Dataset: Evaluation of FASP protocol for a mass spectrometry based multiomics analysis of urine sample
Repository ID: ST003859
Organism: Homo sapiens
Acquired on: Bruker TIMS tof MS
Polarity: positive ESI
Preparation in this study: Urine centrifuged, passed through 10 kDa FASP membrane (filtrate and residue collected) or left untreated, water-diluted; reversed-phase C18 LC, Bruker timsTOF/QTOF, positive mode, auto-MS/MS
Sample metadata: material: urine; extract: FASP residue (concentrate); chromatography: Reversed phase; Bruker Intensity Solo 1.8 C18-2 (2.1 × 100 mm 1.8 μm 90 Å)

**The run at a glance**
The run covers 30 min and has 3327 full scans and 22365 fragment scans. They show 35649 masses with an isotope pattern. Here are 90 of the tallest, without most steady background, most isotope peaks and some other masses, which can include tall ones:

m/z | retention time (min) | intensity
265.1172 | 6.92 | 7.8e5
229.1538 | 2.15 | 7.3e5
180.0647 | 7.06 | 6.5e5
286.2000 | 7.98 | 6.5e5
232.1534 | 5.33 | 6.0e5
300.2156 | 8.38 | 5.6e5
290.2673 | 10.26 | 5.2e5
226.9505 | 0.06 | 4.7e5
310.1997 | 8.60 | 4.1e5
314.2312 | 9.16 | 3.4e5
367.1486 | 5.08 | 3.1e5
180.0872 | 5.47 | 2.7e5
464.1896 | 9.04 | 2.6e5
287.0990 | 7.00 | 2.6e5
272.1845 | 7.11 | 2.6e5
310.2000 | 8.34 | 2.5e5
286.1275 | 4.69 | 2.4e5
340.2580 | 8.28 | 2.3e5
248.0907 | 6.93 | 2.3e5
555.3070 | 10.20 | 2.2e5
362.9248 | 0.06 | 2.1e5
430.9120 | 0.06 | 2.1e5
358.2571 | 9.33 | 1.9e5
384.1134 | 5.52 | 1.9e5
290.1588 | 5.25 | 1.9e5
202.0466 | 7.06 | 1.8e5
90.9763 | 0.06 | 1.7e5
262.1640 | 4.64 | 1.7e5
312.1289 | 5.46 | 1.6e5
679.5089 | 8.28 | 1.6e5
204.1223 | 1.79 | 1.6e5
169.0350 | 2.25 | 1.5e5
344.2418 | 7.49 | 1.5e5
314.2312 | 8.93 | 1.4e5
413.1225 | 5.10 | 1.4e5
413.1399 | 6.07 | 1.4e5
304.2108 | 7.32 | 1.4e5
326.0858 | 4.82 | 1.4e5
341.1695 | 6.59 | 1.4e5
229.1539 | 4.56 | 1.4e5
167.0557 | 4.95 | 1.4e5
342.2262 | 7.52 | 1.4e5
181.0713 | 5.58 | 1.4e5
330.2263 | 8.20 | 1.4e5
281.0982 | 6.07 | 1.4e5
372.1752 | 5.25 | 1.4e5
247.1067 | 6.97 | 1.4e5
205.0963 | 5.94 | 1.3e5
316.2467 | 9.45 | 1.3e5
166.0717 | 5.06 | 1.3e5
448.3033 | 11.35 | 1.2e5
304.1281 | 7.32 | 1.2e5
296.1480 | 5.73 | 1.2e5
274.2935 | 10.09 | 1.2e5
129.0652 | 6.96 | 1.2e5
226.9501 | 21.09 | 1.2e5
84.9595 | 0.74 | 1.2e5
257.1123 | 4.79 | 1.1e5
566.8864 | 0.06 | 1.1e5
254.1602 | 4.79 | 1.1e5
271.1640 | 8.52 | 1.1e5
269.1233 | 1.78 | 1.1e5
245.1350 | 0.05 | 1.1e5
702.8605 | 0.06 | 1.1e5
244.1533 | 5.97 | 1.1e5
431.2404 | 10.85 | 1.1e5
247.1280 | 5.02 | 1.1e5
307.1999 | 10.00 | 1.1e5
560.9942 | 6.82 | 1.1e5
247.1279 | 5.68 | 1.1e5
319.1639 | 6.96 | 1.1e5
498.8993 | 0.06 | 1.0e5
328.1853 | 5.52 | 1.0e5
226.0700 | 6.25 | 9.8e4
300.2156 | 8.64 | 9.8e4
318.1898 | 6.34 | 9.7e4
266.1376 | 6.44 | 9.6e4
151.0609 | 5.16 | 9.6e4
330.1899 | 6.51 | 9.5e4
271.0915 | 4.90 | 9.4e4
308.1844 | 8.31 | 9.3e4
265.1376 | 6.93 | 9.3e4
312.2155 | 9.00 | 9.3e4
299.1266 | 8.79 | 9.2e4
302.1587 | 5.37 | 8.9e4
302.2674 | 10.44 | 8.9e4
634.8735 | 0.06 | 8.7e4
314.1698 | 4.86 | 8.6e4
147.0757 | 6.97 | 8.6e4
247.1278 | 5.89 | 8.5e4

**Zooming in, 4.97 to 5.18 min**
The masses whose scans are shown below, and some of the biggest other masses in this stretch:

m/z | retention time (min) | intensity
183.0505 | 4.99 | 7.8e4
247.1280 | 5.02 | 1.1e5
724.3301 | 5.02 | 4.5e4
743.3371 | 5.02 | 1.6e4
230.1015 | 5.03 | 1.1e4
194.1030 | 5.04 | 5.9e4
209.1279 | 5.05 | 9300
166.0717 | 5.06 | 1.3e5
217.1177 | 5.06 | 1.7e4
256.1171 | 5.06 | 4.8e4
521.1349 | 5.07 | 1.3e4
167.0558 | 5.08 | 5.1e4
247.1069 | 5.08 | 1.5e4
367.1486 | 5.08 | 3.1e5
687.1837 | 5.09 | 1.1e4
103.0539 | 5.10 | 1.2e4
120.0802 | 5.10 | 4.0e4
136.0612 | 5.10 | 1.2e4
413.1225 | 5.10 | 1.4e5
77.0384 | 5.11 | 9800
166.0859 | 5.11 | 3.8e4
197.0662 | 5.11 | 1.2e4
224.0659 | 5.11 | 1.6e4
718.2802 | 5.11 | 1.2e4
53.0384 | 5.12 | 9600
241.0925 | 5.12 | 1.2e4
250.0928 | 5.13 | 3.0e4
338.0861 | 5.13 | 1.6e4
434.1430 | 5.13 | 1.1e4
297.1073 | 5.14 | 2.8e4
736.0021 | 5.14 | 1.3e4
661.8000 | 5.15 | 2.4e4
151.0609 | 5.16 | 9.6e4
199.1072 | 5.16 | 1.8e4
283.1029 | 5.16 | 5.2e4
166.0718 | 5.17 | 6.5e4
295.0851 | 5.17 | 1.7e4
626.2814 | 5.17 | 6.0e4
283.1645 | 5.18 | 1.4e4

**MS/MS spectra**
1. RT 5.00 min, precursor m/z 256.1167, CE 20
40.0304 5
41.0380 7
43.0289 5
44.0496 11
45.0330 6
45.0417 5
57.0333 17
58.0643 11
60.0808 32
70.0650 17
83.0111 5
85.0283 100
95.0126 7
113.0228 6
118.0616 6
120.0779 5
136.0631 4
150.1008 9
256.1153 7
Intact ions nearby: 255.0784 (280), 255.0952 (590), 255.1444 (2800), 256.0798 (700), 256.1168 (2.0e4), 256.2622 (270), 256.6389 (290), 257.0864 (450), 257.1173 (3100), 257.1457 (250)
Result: Composition C12H18NO5+; not identified further. (p = 0.96).
Annotated peaks: 256.1153: precursor; 113.0228: C5H5O3+; 95.0126: C5H3O2+; 85.0283: C4H5O2+; 70.0650: C4H8N+; 60.0808: C3H10N+; 58.0643: C3H8N+; 57.0333: C3H5O+; 45.0330: C2H5O+; 44.0496: C2H6N+; 41.0380: C3H5+
Possible structures for C12H17NO5 [M+H]+ (probability): 2-furoylcarnitine, C[N+](C)(C)CC(CC(=O)[O-])OC(=O)c1ccco1 (52%); not listed (48%)

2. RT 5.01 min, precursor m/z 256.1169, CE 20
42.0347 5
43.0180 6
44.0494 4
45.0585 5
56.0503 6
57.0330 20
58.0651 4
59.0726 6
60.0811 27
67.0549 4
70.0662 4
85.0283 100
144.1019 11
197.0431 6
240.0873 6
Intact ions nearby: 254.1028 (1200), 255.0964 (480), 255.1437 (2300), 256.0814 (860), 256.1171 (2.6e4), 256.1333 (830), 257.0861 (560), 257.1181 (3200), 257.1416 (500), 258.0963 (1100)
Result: Ion C12H18NO5+, likely [M+H]+ of C12H17NO5; structure open. (p = 0.71).
Annotated peaks: 197.0431: C9H9O5+ (loss of C3H9N); 144.1019: C7H14NO2+; 85.0283: C4H5O2+; 67.0549: C5H7+; 60.0811: C3H10N+; 58.0651: C3H8N+; 57.0330: C3H5O+; 44.0494: C2H6N+; 43.0180: C2H3O+
Possible structures for C12H17NO5 [M+H]+ (probability): 2-furoylcarnitine, C[N+](C)(C)CC(CC(=O)[O-])OC(=O)c1ccco1 (52%); not listed (48%)

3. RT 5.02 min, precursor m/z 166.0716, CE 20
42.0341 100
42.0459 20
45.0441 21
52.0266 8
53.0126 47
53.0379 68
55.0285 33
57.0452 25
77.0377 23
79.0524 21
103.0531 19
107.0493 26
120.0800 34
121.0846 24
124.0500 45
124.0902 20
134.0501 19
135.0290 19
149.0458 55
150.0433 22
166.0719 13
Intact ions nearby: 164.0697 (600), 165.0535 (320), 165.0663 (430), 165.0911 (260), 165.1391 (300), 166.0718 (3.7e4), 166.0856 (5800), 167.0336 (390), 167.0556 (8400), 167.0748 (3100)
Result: Composition C6H8N5O+; not identified further. (p = 0.97).
Annotated peaks: 166.0719: precursor; 149.0458: C6H5N4O+ (loss of NH3); 135.0290: C5H3N4O+ (loss of CH5N); 124.0500: C5H6N3O+ (loss of CH2N2); 57.0452: C2H5N2+; 55.0285: C2H3N2+; 53.0126: C2HN2+; 42.0341: C2H4N+
Possible structures for C6H7N5O [M+H]+ (probability): 7-MeG, Cn1cnc2nc(N)nc(O)c21 (30%); 9-Methylguanine, Cn1cnc2c(O)nc(N)nc21 (11%); Cn1c(=O)[nH]c2[nH]cnc2c1=N (6%); 1-Methylguanine, Cn1c(N)nc2nc[nH]c2c1=O (5%); 2-amino-7,8-dihydro-3H-pteridin-4-one, Nc1nc2c(c(=O)[nH]1)N=CCN2 (4%); not listed (44%)

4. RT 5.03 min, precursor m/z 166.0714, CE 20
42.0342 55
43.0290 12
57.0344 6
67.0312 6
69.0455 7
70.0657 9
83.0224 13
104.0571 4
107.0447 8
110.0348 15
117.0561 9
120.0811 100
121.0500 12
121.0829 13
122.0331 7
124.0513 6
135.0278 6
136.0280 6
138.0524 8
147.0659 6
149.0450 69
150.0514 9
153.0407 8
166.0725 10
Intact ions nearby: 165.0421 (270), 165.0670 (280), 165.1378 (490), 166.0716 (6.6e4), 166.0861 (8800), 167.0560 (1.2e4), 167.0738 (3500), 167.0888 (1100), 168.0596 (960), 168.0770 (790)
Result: Ion C6H8N5O+, likely [M+H]+ of C6H7N5O; structure open. (p = 0.78).
Annotated peaks: 166.0725: precursor; 149.0450: C6H5N4O+ (loss of NH3); 121.0500: C5H5N4+ (loss of CH3NO); 110.0348: C4H4N3O+ (loss of C2H4N2); 70.0657: C4H8N+ (loss of C2N4O); 42.0342: C2H4N+
Possible structures for C6H7N5O [M+H]+ (probability): 7-MeG, Cn1cnc2nc(N)nc(O)c21 (30%); Cn1c(=O)[nH]c2[nH]cnc2c1=N (11%); not listed (59%)

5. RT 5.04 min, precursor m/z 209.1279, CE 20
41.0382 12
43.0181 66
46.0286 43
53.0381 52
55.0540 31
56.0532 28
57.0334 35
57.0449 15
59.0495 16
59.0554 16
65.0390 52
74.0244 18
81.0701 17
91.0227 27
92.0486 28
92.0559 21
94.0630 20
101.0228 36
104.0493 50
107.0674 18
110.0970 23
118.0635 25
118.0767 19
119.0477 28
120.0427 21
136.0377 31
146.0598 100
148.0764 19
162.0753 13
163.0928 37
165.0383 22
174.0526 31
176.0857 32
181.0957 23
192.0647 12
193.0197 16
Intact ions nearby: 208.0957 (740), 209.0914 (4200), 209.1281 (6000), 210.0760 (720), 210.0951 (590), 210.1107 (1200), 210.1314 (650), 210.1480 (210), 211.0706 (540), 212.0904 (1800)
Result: Best ion formula, uncertain: C11H17N2O2+. This scan alone may not settle the call. (p = 0.78).
Annotated peaks: 181.0957: C9H13N2O2+ (loss of C2H4); 146.0598: C9H8NO+; 118.0767: C9H10+•; 104.0493: C7H6N+; 92.0486: C6H6N+; 81.0701: C6H9+; 74.0244: C2H4NO2+; 65.0390: C5H5+; 59.0495: C3H7O+; 57.0449: C2H5N2+; 57.0334: C3H5O+; 55.0540: C4H7+; 53.0381: C4H5+; 46.0286: CH4NO+; 43.0181: C2H3O+; 41.0382: C3H5+

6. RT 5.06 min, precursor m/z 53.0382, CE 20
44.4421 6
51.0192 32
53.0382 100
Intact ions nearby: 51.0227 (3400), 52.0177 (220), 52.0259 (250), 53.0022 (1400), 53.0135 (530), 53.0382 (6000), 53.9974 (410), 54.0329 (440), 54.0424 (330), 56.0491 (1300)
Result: Composition C4H5+; not identified further. May be an in-source fragment.

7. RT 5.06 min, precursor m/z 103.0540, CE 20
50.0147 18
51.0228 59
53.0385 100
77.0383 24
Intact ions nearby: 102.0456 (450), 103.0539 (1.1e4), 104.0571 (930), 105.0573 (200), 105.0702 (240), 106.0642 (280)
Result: Best ion formula, uncertain: C8H7+. (p = 0.68).
Annotated peaks: 77.0383: C6H5+ (loss of C2H2); 53.0385: C4H5+ (loss of C4H2); 51.0228: C4H3+ (loss of C4H4); 50.0147: C4H2+•

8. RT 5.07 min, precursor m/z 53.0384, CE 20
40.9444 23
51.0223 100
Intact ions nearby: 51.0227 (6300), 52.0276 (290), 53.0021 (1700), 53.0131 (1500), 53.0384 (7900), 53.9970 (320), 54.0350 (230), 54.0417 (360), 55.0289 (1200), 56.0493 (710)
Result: Composition C4H5+; not identified further. May be an in-source fragment.

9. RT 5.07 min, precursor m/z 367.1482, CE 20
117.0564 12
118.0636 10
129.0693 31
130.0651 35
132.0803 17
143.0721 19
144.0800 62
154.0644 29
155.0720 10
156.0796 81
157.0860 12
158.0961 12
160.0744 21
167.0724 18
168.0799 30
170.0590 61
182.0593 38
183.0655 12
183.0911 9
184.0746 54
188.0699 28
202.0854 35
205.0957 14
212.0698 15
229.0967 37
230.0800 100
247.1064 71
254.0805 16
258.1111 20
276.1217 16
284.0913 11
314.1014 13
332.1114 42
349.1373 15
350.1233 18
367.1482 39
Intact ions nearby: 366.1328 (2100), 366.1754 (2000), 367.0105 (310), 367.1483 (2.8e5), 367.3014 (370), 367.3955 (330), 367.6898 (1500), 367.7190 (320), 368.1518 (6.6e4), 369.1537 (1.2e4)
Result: Losses from the precursor: H2O to 349.1373, H2O + NH3 to 332.1114, C6H10O5 to 205.0957. Ranked ion formulas (unconfirmed): C17H23N2O7+, score 0.90. Top candidate: [M+H]+ of C17H22N2O7. Assuming C17H23N2O7+: fragment formulas: 350.1233 C17H20NO7+, 349.1373 C17H21N2O6+, 332.1114 C17H18NO6+, 314.1014 C17H16NO5+, 284.0913 C16H14NO4+, 276.1217 C15H18NO4+, 258.1111 C15H16NO3+, 254.0805 C15H12NO3+, 247.1064 C13H15N2O3+, 230.0800 C13H12NO3+, 229.0967 C13H13N2O2+, 205.0957 C11H13N2O2+, 202.0854 C12H12NO2+, 188.0699 C11H10NO2+, 184.0746 C12H10NO+, 183.0911 C12H11N2+, 182.0593 C12H8NO+, 170.0590 C11H8NO+, 168.0799 C12H10N+, 160.0744 C10H10NO+, 158.0961 C11H12N+, 157.0860 C8H13O3+, 156.0796 C11H10N+, 154.0644 C11H8N+, 144.0800 C10H10N+, 132.0803 C9H10N+, 130.0651 C9H8N+, 129.0693 C10H9+. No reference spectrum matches.

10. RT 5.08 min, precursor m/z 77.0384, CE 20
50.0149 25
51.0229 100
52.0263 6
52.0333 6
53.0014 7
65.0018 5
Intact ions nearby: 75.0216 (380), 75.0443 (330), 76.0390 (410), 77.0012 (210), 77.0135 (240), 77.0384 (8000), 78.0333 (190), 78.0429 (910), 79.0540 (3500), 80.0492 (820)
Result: Comes out with scan 7, whose fragments include this mass, so it may be a piece formed before the scan. From this scan alone: Composition C6H5+; not identified further. This scan alone may not settle the call. (p = 0.92).
Annotated peaks: 51.0229: C4H3+ (loss of C2H2); 50.0149: C4H2+•

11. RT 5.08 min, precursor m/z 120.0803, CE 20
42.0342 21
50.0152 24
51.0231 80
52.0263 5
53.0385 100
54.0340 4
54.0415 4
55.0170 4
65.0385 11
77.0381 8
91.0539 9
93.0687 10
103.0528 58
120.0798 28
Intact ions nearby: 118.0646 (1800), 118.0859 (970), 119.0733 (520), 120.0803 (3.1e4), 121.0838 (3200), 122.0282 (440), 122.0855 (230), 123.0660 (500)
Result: Composition C8H10N+; not identified further. (p = 1.00).
Annotated peaks: 120.0798: precursor; 103.0528: C8H7+ (loss of NH3); 93.0687: C7H9+ (loss of HCN); 91.0539: C7H7+ (loss of CH3N); 77.0381: C6H5+ (loss of C2H5N); 65.0385: C5H5+ (loss of C3H5N); 54.0340: C3H4N+ (loss of C5H6); 53.0385: C4H5+ (loss of C4H5N); 51.0231: C4H3+ (loss of C4H7N); 50.0152: C4H2+•; 42.0342: C2H4N+ (loss of C6H6)

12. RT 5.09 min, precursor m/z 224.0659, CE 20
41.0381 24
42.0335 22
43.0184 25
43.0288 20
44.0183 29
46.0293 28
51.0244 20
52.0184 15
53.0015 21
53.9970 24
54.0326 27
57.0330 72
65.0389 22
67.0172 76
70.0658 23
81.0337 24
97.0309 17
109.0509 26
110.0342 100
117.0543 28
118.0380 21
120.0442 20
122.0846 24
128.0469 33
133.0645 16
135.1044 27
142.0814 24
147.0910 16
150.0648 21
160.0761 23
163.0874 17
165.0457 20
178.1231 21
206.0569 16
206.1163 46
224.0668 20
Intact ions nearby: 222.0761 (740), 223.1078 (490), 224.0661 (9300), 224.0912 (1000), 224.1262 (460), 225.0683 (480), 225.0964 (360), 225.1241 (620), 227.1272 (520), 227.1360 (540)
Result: Best ion formula, uncertain: C9H10N3O4+. This ion alone may not settle the call. (p = 0.80).
Annotated peaks: 224.0668: precursor; 150.0648: C7H8N3O+ (loss of C2H2O3); 120.0442: C7H6NO+; 110.0342: C4H4N3O+; 109.0509: C6H7NO+•; 81.0337: C5H5O+; 67.0172: C4H3O+; 65.0389: C5H5+; 57.0330: C3H5O+; 53.9970: C2NO+; 53.0015: C3HO+; 52.0184: C3H2N+; 46.0293: CH4NO+; 43.0184: C2H3O+; 42.0335: C2H4N+; 41.0381: C3H5+

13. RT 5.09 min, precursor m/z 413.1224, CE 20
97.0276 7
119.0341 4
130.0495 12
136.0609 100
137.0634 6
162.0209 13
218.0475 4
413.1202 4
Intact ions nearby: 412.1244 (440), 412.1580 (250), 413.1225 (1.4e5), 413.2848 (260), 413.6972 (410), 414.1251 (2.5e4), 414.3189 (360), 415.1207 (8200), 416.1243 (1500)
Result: Ion C15H21N6O6S+, likely [M+H]+ of C15H20N6O6S; structure open. (p = 0.99). Class: 5'-deoxyribonucleosides.
Annotated peaks: 413.1202: precursor; 218.0475: C8H12NO4S+; 162.0209: C5H8NO3S+; 136.0609: C5H6N5+; 130.0495: C5H8NO3+; 97.0276: C5H5O2+
Possible structures for C15H20N6O6S [M+H]+ (probability): CC(=O)NC(CSCC1OC(n2cnc3c(N)ncnc32)C(O)C1O)C(=O)O (in silico) (22%); not listed (78%)

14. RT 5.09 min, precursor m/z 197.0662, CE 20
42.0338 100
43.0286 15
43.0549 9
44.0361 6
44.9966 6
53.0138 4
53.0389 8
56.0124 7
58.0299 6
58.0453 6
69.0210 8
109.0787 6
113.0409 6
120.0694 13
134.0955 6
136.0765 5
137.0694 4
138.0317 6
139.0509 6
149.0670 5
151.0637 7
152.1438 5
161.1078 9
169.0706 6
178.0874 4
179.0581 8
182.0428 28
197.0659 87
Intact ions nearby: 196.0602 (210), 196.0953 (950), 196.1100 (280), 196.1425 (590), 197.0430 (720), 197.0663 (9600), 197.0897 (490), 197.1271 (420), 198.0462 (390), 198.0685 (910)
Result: Best ion formula, uncertain: C7H9N4O3+. (p = 0.85).
Annotated peaks: 197.0659: precursor; 182.0428: C6H6N4O3+•; 169.0706: C6H9N4O2+ (loss of CO); 56.0124: C2H2NO+; 53.0389: C4H5+; 53.0138: C2HN2+; 44.9966: CHO2+; 43.0549: C3H7+; 42.0338: C2H4N+
Possible structures for C7H8N4O3 [M+H]+ (probability): 6,8-dihydroxy-3,7-dimethylpurin-2-one, Cn1c(=O)[nH]c(=O)c2c1[nH]c(=O)n2C (23%); Cn1c(=O)[nH]c(=O)c2[nH]c(=O)n(C)c21 (7%); not listed (70%)

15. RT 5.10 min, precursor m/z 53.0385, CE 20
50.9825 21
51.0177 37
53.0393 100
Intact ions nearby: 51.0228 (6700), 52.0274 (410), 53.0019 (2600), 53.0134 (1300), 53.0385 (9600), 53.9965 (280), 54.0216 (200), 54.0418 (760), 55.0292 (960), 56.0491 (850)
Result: Composition C4H5+; not identified further. May be an in-source fragment.

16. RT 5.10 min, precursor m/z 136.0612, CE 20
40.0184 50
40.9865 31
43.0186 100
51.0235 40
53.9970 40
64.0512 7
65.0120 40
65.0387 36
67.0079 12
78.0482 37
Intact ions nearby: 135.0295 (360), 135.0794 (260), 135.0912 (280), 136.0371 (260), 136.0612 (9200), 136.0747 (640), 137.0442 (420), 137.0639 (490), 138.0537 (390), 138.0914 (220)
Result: Elutes with scan 13, which has this ion among its fragments, so it may be a piece broken off in the ion source. Going by this scan only: Best ion formula, uncertain: C5H6N5+. Some main peaks are unassigned, so the spectrum may be mixed.

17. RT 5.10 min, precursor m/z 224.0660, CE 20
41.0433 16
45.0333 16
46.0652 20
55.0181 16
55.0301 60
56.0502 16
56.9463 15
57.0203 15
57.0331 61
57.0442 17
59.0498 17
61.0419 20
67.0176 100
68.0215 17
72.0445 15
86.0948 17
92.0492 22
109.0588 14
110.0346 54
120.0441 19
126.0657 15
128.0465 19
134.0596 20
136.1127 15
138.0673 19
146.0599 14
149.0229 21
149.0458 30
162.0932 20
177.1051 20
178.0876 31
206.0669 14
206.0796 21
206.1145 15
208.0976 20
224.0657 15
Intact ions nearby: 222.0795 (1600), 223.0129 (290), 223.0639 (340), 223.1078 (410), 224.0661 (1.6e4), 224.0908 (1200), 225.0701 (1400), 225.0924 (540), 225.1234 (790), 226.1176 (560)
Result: Best ion formula, uncertain: C9H10N3O4+. This ion alone may not settle the call. (p = 0.66).
Annotated peaks: 224.0657: precursor; 149.0458: C8H7NO2+•; 149.0229: C8H5O3+ (loss of CH5N3O); 138.0673: C8H10O2+•; 134.0596: C8H8NO+ (loss of CH2N2O3); 126.0657: C5H8N3O+ (loss of C4H2O3); 120.0441: C7H6NO+; 110.0346: C4H4N3O+; 92.0492: C6H6N+; 72.0445: C3H6NO+; 67.0176: C4H3O+; 59.0498: C3H7O+; 57.0442: C2H5N2+; 57.0331: C3H5O+; 56.0502: C3H6N+; 55.0181: C3H3O+; 45.0333: C2H5O+

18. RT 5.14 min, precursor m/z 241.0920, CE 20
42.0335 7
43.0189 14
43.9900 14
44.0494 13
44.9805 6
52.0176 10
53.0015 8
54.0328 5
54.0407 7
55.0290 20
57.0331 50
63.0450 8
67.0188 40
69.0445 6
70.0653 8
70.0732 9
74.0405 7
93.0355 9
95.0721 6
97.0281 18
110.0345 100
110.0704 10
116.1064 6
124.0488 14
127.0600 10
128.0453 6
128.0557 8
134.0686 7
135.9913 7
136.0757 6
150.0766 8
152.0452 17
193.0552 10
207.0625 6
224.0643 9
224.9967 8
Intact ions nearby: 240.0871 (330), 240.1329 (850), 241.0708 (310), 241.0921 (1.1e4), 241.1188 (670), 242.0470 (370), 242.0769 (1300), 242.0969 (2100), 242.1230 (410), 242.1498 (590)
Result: Best ion formula, uncertain: C9H13N4O4+. (p = 0.85).
Annotated peaks: 152.0452: C6H6N3O2+ (loss of C3H7NO2); 136.0757: C8H10NO+; 128.0453: C4H6N3O2+; 127.0600: C4H7N4O+; 110.0704: C5H8N3+; 110.0345: C4H4N3O+; 97.0281: C5H5O2+; 70.0653: C4H8N+; 69.0445: C3H5N2+; 57.0331: C3H5O+; 55.0290: C2H3N2+; 54.0328: C3H4N+; 53.0015: C3HO+; 52.0176: C3H2N+; 44.0494: C2H6N+; 42.0335: C2H4N+

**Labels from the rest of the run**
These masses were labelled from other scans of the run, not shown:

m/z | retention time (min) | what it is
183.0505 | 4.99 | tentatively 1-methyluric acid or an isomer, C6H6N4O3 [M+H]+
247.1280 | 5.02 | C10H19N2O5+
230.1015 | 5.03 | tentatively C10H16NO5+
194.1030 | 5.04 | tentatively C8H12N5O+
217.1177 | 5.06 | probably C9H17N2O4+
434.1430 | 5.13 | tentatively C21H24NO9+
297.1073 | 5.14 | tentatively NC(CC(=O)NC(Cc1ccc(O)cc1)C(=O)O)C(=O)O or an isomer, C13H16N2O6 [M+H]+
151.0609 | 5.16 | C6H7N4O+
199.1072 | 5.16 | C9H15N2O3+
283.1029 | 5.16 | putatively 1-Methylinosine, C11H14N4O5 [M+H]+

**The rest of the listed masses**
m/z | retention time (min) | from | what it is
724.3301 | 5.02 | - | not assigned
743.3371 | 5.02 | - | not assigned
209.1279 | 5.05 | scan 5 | tentatively C11H17N2O2+
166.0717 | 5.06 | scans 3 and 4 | probably C6H7N5O [M+H]+
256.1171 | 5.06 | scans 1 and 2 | probably C12H17NO5 [M+H]+
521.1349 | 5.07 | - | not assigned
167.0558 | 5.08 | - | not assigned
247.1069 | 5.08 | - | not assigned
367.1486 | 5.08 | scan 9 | not assigned
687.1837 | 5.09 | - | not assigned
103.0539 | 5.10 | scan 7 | tentatively C8H7+
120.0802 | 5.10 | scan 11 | C8H10N+
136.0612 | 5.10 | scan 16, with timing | C5H6N5+, probably an in-source fragment of the molecule that gives 413.1225 (C15H20N6O6S)
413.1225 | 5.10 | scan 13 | probably C15H20N6O6S [M+H]+
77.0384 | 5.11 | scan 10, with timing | C6H5+, probably an in-source fragment of the molecule that gives 103.0539 (tentatively C8H7+)
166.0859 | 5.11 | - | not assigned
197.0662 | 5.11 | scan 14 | tentatively C7H9N4O3+
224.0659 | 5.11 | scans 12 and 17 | tentatively C9H10N3O4+
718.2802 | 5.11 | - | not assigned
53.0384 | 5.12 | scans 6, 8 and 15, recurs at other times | probably C4H5+ (perhaps background, or a peak's tail)
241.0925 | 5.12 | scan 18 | tentatively C9H13N4O4+
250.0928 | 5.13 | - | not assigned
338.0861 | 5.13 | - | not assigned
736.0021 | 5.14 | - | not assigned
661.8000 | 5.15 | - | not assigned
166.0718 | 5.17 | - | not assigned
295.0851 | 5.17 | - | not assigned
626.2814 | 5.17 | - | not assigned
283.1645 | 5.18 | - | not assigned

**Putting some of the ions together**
- At 5.10 min, 2 masses probably come from one molecule, C15H20N6O6S: 413.1225 [M+H]+ and 136.0612 fragment.